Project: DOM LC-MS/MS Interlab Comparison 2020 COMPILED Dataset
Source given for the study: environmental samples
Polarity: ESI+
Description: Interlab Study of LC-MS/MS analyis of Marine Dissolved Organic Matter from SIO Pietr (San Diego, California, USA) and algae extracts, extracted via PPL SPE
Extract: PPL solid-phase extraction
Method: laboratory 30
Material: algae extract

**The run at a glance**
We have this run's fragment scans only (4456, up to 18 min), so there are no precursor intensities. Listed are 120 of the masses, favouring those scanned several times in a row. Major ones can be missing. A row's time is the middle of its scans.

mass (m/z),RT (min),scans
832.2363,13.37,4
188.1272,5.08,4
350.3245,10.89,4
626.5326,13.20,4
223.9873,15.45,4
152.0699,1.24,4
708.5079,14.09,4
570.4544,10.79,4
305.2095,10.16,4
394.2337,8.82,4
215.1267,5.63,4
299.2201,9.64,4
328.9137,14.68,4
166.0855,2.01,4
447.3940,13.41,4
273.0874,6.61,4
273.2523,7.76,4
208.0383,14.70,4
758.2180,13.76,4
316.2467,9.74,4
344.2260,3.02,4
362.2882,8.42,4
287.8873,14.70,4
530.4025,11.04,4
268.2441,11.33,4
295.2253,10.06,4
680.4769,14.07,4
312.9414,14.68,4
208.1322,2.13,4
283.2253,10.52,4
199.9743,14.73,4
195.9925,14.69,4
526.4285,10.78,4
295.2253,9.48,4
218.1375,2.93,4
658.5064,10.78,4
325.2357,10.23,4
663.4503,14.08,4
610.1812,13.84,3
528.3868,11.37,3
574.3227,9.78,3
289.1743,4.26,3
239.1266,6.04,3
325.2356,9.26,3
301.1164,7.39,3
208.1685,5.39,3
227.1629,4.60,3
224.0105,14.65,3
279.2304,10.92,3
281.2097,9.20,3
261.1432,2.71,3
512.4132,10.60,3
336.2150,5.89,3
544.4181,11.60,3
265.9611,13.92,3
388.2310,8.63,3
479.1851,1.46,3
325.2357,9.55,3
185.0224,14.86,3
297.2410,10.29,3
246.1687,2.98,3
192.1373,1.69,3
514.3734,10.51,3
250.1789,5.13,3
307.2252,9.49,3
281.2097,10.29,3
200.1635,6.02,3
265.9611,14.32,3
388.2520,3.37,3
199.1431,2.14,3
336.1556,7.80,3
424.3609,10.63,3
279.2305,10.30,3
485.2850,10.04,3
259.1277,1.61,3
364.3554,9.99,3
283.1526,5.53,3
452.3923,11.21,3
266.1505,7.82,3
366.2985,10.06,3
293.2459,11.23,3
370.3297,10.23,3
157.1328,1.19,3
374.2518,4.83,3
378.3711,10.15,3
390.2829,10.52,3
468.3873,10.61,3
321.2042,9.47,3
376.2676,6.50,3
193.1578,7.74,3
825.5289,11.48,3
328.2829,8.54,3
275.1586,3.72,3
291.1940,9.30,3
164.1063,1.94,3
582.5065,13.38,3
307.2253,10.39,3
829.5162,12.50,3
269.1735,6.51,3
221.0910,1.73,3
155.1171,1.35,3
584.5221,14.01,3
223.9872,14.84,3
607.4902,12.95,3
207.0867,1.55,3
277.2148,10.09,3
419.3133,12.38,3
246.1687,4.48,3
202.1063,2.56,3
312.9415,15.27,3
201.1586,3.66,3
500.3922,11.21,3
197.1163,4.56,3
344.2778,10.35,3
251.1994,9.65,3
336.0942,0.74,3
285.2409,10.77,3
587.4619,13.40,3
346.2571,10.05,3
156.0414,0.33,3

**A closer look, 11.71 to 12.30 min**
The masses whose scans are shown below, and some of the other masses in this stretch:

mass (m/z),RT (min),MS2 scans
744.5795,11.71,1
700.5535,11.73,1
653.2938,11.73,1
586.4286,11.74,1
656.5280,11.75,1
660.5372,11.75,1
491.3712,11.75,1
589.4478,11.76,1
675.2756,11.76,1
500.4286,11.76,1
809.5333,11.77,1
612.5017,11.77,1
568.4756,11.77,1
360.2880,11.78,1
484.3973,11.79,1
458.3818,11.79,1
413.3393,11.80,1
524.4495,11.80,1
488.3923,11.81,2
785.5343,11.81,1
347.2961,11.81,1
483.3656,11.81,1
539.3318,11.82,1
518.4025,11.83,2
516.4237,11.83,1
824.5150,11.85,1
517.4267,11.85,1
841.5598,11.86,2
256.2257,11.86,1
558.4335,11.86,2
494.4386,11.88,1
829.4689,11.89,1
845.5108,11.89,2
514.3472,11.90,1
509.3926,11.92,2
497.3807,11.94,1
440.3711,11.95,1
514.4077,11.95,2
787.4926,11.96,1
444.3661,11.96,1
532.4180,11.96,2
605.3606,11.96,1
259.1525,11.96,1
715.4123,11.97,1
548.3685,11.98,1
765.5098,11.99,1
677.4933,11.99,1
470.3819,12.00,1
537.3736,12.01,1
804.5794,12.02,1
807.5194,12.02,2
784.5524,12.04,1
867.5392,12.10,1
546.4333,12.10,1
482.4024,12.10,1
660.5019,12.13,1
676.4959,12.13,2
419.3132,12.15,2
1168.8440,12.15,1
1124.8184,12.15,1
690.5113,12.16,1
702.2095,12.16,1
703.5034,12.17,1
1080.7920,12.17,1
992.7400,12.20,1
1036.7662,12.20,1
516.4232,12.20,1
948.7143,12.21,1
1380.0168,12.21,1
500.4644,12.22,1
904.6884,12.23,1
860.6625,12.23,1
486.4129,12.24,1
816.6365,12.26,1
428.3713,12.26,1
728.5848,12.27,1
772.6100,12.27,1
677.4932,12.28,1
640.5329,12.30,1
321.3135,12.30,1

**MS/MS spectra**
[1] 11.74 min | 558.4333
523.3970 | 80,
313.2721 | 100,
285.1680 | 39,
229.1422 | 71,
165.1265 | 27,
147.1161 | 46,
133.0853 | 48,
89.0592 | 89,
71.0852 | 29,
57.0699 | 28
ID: Precursor loses H2O + NH3 to 523.3970. Tentative composition C31H60NO7+.

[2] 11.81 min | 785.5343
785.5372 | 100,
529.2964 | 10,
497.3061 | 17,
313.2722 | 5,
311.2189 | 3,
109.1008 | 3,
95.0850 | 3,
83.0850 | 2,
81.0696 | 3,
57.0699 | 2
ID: Low-mass fragments fit 109.1008 C8H13+, 95.0850 C7H11+, 83.0850 C6H11+, 81.0696 C6H9+, 57.0699 C4H9+. No formula scored well. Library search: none.

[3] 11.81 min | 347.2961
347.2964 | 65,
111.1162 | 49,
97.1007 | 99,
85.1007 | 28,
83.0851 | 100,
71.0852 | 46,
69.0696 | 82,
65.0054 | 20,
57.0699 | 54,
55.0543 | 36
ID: Tentative composition C20H43O2S+.
Chance of each structure for C20H42O2S [M+H]+: 11% CS(=O)CCCCCCCCCCCCCCCCCCCO (in silico); 89% not listed

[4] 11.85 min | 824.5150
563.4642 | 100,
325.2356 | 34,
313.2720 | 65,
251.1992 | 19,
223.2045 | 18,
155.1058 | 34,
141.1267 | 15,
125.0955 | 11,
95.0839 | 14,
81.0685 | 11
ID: Low-mass fragments fit 155.1058 C9H15O2+, 141.1267 C9H17O+, 125.0955 C8H13O+. No formula scored well. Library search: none.

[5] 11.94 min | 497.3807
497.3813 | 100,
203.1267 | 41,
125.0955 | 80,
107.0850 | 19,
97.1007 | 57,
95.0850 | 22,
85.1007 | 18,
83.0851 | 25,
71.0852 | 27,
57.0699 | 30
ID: Tentative composition C29H53O6+.

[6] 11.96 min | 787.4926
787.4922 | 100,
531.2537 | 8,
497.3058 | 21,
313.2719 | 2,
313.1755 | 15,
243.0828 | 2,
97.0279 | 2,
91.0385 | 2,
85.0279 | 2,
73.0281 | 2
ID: Ion C43H72NaO11+, likely [M+Na]+ of C43H72O11; structure open.

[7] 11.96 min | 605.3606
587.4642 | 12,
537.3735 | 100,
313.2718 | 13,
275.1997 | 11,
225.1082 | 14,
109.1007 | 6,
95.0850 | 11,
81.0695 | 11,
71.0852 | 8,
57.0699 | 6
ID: Low-mass fragments fit 109.1007 C8H13+, 95.0850 C7H11+, 81.0695 C6H9+, 71.0852 C5H11+, 57.0699 C4H9+. No formula scored well. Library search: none.

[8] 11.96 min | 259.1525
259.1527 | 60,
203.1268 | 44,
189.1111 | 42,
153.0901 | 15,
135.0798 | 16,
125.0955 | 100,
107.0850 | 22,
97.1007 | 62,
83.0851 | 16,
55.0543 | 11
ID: Precursor loses C6H10O5 to 97.1007. Ion C13H23O5+, likely [M+H]+ of C13H22O5; structure open. Class: Fatty Acyls.
Chance of each structure for C13H22O5 [M+H]+: 5% COC(=O)CCCCCCCC(=O)OCC1CO1 (in silico); 4% 9-[(3-methyloxiran-2-yl)methoxy]-9-oxononanoic acid, CC1OC1COC(=O)CCCCCCCC(=O)O; 3% 10-(oxiran-2-ylmethoxy)-10-oxodecanoic acid, O=C(O)CCCCCCCCC(=O)OCC1CO1; 88% not listed

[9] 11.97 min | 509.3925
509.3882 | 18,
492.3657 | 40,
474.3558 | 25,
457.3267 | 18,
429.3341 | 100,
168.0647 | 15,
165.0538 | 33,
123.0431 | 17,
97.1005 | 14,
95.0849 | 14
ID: Precursor loses NH3 to 492.3657, H2O + NH3 to 474.3558. Ion C29H53N2O5+, likely [M+NH4]+ of C29H49NO5; structure open.

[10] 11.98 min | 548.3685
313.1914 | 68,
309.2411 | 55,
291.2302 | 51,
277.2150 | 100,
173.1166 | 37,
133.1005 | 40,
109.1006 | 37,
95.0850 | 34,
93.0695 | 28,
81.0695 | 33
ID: Tentative composition C28H55NO7P+. This spectrum alone may not be enough to confirm it.

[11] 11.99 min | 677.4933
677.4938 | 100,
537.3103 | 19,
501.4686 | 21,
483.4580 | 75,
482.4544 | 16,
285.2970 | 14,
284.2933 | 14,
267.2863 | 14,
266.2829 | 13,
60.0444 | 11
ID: Low-mass fragments fit 60.0444 C2H6NO+. No formula scored well. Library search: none.

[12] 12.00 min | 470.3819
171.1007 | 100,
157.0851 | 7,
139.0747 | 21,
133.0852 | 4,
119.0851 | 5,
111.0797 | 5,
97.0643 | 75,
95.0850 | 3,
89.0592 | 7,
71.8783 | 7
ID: Ion C27H52NO5+, likely [M+NH4]+ of C27H48O5; structure open.

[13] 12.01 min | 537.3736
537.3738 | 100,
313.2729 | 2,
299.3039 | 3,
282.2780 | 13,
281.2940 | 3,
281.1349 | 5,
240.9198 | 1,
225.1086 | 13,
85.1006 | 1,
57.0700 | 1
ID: Tentative composition C29H54NaO7+.

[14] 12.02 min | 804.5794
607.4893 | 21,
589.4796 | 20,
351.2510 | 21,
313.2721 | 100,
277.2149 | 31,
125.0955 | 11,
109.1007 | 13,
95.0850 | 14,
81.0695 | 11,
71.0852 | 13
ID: Low-mass fragments fit 125.0955 C8H13O+, 109.1007 C8H13+, 95.0850 C7H11+, 81.0695 C6H9+, 71.0852 C5H11+. No formula scored well. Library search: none.

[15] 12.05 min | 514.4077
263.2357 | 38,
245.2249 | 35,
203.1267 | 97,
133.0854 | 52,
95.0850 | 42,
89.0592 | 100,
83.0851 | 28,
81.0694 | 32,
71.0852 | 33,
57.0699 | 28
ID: Ion formula C29H56NO6+; adduct and structure open.

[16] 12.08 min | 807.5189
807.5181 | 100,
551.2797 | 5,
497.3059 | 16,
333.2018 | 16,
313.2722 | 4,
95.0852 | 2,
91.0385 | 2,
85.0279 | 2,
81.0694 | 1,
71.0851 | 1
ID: Tentative composition C43H76NaO12+.

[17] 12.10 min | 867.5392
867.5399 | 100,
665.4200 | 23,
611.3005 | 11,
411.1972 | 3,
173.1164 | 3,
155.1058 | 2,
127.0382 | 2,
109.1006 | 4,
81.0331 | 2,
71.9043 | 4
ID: Low-mass fragments fit 173.1164 C9H17O3+, 155.1058 C9H15O2+, 127.0382 C6H7O3+, 109.1006 C8H13+, 81.0331 C5H5O+. No formula scored well. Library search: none.

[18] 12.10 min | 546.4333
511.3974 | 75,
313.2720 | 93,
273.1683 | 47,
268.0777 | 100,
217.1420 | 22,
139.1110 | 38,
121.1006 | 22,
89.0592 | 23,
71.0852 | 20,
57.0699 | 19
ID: Precursor loses H2O + NH3 to 511.3974. Ion formula C30H60NO7+; adduct and structure open. Class: Glycerolipids.

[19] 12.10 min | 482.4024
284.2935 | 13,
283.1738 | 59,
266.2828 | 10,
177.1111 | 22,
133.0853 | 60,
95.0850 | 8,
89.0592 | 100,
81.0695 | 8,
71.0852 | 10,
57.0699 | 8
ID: Ion C25H56NO7+, likely [M+NH4]+ of C25H52O7; structure open.
Chance of each structure for C25H52O7 [M+NH4]+: 13% CCCCCCCCCCCCCOCCOCCOCCOCCOCCOCCO; 7% CCCCCCCCCCCC(C)OCCOCCOCCOCCOCCOCCO (in silico); 80% not listed

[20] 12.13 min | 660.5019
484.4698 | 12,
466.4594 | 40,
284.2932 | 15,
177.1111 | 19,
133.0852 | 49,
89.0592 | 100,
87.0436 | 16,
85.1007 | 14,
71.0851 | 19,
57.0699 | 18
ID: Precursor loses C6H8O6 to 484.4698. Ion C36H70NO9+, likely [M+H]+ of C36H69NO9; structure open. A better scan would help confirm this.
Chance of each structure for C36H69NO9 [M+H]+: 16% CCCCCCCCCCCCCCCC(O)C(COC1OC(C(=O)O)C(O)C(O)C1O)NC(=O)CCCCCCCCCCC (in silico); 84% not listed

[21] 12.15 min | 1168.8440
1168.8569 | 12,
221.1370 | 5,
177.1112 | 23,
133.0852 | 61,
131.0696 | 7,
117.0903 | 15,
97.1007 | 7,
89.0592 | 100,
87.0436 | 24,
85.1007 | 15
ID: Tentatively CCCCCCCCCCCCCCCCCCOCCOCCOCCOCCOCCOCCOCCOCCOCCOCCOCCOCCOCCOCCOCCOCCOCCOCCOCCOCCO or a related isomer (C58H118O21, [M+NH4]+).

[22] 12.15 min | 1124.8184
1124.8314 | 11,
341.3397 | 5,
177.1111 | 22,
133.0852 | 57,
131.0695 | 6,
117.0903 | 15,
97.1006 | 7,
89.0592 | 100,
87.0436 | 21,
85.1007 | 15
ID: Tentatively CCCCCCCCCCCCCCCCCCOCCOCCOCCOCCOCCOCCOCCOCCOCCOCCOCCOCCOCCOCCOCCOCCOCCOCCOCCO or a related isomer (C56H114O20, [M+NH4]+).
Chance of each structure for C56H114O20 [M+NH4]+: 41% CCCCCCCCCCCCCCCCCCOCCOCCOCCOCCOCCOCCOCCOCCOCCOCCOCCOCCOCCOCCOCCOCCOCCOCCOCCO; 59% not listed

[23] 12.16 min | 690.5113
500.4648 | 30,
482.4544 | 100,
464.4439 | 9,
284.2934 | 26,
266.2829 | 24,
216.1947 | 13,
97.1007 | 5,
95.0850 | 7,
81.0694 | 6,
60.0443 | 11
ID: Likely the lipid HexCer 31:1;O4 (C37H71NO10, [M+H]+).

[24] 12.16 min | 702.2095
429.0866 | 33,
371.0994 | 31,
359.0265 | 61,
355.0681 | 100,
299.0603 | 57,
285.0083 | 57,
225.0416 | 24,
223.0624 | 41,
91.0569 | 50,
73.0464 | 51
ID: Reads as siloxane background ion.

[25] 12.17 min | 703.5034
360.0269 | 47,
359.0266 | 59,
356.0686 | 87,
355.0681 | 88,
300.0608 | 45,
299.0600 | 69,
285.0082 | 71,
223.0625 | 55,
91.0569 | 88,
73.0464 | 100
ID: Reads as siloxane background ion.

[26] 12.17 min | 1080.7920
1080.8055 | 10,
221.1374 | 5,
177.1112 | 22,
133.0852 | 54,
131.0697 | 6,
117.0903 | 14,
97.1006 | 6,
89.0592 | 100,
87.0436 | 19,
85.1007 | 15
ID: Ion C54H114NO19+, likely [M+NH4]+ of C54H110O19; structure open.
Chance of each structure for C54H110O19 [M+NH4]+: 48% CCCCCCCCCCCCCCCCCCOCCOCCOCCOCCOCCOCCOCCOCCOCCOCCOCCOCCOCCOCCOCCOCCOCCOCCO; 52% not listed

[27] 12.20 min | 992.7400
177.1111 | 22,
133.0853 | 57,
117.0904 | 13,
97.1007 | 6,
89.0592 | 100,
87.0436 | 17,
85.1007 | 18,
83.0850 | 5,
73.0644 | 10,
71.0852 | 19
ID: Tentatively CCCCCCCCCCCCCCCCCCOCCOCCOCCOCCOCCOCCOCCOCCOCCOCCOCCOCCOCCOCCOCCOCCO or a related isomer (C50H102O17, [M+NH4]+).

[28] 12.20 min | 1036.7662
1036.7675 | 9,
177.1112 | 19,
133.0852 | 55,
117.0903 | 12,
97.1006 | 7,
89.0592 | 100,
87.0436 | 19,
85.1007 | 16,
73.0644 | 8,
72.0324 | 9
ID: Ion C52H110NO18+, likely [M+NH4]+ of C52H106O18; structure open.
Chance of each structure for C52H106O18 [M+NH4]+: 48% CCCCCCCCCCCCCCCCCCOCCOCCOCCOCCOCCOCCOCCOCCOCCOCCOCCOCCOCCOCCOCCOCCOCCO; 52% not listed

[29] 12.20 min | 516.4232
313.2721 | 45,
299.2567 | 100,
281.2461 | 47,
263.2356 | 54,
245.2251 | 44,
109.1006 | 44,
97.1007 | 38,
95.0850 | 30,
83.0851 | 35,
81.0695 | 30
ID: Ion C29H58NO6+, likely [M+NH4]+ of C29H54O6; structure open.

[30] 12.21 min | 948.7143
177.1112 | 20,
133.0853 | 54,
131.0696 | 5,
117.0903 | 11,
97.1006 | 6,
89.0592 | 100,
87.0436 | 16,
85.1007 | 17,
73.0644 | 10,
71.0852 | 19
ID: Ion C48H102NO16+, likely [M+NH4]+ of C48H98O16; structure open.
Chance of each structure for C48H98O16 [M+NH4]+: 48% CCCCCCCCCCCCCCCCCCOCCOCCOCCOCCOCCOCCOCCOCCOCCOCCOCCOCCOCCOCCOCCO; 52% not listed

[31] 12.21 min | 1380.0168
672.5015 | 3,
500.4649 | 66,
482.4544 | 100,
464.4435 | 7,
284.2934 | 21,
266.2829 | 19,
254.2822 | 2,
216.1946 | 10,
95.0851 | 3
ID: Comes out with scan 23, and the two masses fit one molecule, C37H71NO10, as [M+H]+ there and [2M+H]+ here. Tentatively the lipid HexCer 31:1;O4 (C37H71NO10, [2M+H]+). Another ion of the same compound would help confirm this.

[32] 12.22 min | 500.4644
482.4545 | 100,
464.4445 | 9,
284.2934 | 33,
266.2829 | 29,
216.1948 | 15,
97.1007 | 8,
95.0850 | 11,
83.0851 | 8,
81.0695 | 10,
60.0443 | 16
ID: Ion formula C30H62NO4+; adduct and structure open. Class: Sphingolipids.

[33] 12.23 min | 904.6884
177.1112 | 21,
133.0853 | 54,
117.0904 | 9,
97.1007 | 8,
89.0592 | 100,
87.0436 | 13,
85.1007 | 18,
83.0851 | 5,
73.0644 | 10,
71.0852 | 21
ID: Ion C46H98NO15+, likely [M+NH4]+ of C46H94O15; structure open. Class: Organooxygen compounds.
Chance of each structure for C46H94O15 [M+NH4]+: 49% CCCCCCCCCCCCCCCCCCOCCOCCOCCOCCOCCOCCOCCOCCOCCOCCOCCOCCOCCOCCO; 51% not listed

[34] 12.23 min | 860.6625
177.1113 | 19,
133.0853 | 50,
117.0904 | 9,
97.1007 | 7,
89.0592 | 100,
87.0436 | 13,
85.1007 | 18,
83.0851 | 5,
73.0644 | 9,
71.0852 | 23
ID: Tentatively CCCCCCCCCCCCCCCCCCOCCOCCOCCOCCOCCOCCOCCOCCOCCOCCOCCOCCOCCO or a related isomer (C44H90O14, [M+NH4]+).

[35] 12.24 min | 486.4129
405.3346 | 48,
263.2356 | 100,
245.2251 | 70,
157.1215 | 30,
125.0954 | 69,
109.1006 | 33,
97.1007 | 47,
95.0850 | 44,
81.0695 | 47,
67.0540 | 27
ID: Ion C28H56NO5+, likely [M+NH4]+ of C28H52O5; structure open.

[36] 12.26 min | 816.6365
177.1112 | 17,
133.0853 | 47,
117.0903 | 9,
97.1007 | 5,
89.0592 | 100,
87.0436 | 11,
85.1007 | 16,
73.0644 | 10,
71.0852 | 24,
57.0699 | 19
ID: Ion C42H90NO13+, likely [M+NH4]+ of C42H86O13; structure open. Class: Organooxygen compounds.
Chance of each structure for C42H86O13 [M+NH4]+: 49% CCCCCCCCCCCCCCCCCCOCCOCCOCCOCCOCCOCCOCCOCCOCCOCCOCCOCCO; 51% not listed

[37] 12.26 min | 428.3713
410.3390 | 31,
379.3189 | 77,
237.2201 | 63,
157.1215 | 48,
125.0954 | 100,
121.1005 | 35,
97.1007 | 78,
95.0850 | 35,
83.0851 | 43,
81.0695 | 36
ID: Ion formula C25H50NO4+; adduct and structure open.

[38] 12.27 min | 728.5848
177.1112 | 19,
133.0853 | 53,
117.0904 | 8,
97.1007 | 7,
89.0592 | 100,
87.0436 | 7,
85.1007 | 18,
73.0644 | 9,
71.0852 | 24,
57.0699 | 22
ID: Tentatively CCCCCCCCCCCCCCCCCCOCCOCCOCCOCCOCCOCCOCCOCCOCCOCCO or a related isomer (C38H78O11, [M+NH4]+).

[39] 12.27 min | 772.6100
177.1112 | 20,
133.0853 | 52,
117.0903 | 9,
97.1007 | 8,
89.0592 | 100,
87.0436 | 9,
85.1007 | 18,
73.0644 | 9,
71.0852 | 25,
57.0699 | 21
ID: Tentatively CCCCCCCCCCCCCCCCCCOCCOCCOCCOCCOCCOCCOCCOCCOCCOCCOCCO or a related isomer (C40H82O12, [M+NH4]+). Class: Organooxygen compounds.

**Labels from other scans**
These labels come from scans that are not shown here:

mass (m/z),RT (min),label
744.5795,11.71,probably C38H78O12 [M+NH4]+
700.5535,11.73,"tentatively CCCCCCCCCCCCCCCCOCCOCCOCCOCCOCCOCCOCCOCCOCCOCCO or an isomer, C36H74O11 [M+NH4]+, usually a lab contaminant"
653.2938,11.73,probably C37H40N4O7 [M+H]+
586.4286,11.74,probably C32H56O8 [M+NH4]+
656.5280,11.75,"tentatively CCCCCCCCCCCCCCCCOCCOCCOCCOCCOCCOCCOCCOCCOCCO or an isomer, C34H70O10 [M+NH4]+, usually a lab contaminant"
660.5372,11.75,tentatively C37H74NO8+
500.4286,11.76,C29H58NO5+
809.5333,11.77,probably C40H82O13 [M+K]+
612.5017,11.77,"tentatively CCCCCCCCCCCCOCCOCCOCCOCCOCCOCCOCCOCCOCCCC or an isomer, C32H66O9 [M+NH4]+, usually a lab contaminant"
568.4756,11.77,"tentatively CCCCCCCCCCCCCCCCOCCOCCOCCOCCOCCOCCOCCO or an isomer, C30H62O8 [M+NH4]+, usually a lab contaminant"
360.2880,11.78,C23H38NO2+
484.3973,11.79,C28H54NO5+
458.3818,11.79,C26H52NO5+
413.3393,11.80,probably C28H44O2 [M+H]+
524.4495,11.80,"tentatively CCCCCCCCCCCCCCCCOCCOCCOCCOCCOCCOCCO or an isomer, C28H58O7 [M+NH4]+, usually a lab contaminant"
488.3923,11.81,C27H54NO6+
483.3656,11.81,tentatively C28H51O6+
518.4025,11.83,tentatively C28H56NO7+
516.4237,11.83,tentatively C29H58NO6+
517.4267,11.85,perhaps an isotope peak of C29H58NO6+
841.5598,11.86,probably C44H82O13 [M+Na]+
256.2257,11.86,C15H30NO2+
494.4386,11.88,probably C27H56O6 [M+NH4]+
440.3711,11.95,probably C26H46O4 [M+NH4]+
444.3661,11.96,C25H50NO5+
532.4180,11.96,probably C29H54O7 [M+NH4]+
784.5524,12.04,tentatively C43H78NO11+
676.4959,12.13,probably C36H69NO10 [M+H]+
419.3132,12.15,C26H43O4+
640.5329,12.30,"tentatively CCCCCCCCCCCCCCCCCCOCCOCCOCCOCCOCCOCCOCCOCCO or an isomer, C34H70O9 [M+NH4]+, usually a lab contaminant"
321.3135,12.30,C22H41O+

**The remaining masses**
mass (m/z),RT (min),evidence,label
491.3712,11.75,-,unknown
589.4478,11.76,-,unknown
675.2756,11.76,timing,probably [M+Na]+ of the molecule that gives 653.2938 (C37H40N4O7)
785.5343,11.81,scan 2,unknown
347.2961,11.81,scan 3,tentatively C20H43O2S+
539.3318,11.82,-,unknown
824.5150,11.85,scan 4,unknown
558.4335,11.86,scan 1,tentatively C31H60NO7+
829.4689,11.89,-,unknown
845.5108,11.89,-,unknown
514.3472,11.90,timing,probably [M+Na]+ of the molecule that gives 509.3926 (C29H49NO5)
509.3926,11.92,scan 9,probably C29H49NO5 [M+NH4]+
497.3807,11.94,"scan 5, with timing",probably [M+H-H2O]+ of the molecule that gives 532.4180 (C29H54O7)
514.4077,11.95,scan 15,C29H56NO6+
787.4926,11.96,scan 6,probably C43H72O11 [M+Na]+
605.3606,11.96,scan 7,unknown
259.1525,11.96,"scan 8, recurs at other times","probably C13H22O5 [M+H]+ (perhaps background, or a peak's tail)"
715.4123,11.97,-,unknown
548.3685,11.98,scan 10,tentatively C28H55NO7P+
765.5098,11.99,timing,probably [M+H]+ of the molecule that gives 787.4926 (C43H72O11)
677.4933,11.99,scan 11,unknown
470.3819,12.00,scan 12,probably C27H48O5 [M+NH4]+
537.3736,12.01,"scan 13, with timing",probably [M+Na]+ of the molecule that gives 532.4180 (C29H54O7)
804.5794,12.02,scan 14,unknown
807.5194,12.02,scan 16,tentatively C43H76NaO12+
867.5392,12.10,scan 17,unknown
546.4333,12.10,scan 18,C30H60NO7+
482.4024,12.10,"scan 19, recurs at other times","probably C25H52O7 [M+NH4]+ (perhaps background, or a peak's tail)"
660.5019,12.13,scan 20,probably C36H69NO9 [M+H]+
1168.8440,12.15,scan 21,"tentatively CCCCCCCCCCCCCCCCCCOCCOCCOCCOCCOCCOCCOCCOCCOCCOCCOCCOCCOCCOCCOCCOCCOCCOCCOCCOCCO or an isomer, C58H118O21 [M+NH4]+, usually a lab contaminant"
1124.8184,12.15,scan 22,"tentatively CCCCCCCCCCCCCCCCCCOCCOCCOCCOCCOCCOCCOCCOCCOCCOCCOCCOCCOCCOCCOCCOCCOCCOCCOCCO or an isomer, C56H114O20 [M+NH4]+, usually a lab contaminant"
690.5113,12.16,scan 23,"likely HexCer 31:1;O4, C37H71NO10 [M+H]+"
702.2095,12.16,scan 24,probably a siloxane background ion
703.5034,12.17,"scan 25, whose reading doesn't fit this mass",unknown
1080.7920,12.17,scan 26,probably C54H110O19 [M+NH4]+
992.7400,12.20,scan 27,"tentatively CCCCCCCCCCCCCCCCCCOCCOCCOCCOCCOCCOCCOCCOCCOCCOCCOCCOCCOCCOCCOCCOCCO or an isomer, C50H102O17 [M+NH4]+, usually a lab contaminant"
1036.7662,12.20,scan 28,probably C52H106O18 [M+NH4]+
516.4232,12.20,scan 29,probably C29H54O6 [M+NH4]+
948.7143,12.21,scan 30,probably C48H98O16 [M+NH4]+
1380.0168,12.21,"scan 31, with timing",probably [2M+H]+ of the molecule that gives 690.5113 (likely HexCer 31:1;O4)
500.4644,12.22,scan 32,C30H62NO4+
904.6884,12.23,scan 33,probably C46H94O15 [M+NH4]+
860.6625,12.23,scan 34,"tentatively CCCCCCCCCCCCCCCCCCOCCOCCOCCOCCOCCOCCOCCOCCOCCOCCOCCOCCOCCO or an isomer, C44H90O14 [M+NH4]+, usually a lab contaminant"
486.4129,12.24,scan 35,probably C28H52O5 [M+NH4]+
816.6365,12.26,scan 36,probably C42H86O13 [M+NH4]+
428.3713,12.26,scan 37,C25H50NO4+
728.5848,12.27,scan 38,"tentatively CCCCCCCCCCCCCCCCCCOCCOCCOCCOCCOCCOCCOCCOCCOCCOCCO or an isomer, C38H78O11 [M+NH4]+, usually a lab contaminant"
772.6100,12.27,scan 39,"tentatively CCCCCCCCCCCCCCCCCCOCCOCCOCCOCCOCCOCCOCCOCCOCCOCCOCCO or an isomer, C40H82O12 [M+NH4]+, usually a lab contaminant"
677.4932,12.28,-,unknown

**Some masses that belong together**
- At 11.73 min, 2 masses probably come from one molecule, C37H40N4O7: 653.2938 [M+H]+ and 675.2756 [M+Na]+.
- At 11.92 min, 2 masses probably come from one molecule, C29H49NO5: 509.3926 [M+NH4]+ and 514.3472 [M+Na]+.
- At 11.96 min, 2 masses probably come from one molecule, C43H72O11: 787.4926 [M+Na]+ and 765.5098 [M+H]+.
- At 11.96 min, 3 masses probably come from one molecule, C29H54O7: 532.4180 [M+NH4]+, 537.3736 [M+Na]+ and 497.3807 [M+H-H2O]+.
- At 12.16 min, 2 masses probably come from one molecule, likely HexCer 31:1;O4 (C37H71NO10): 690.5113 [M+H]+ and 1380.0168 [2M+H]+.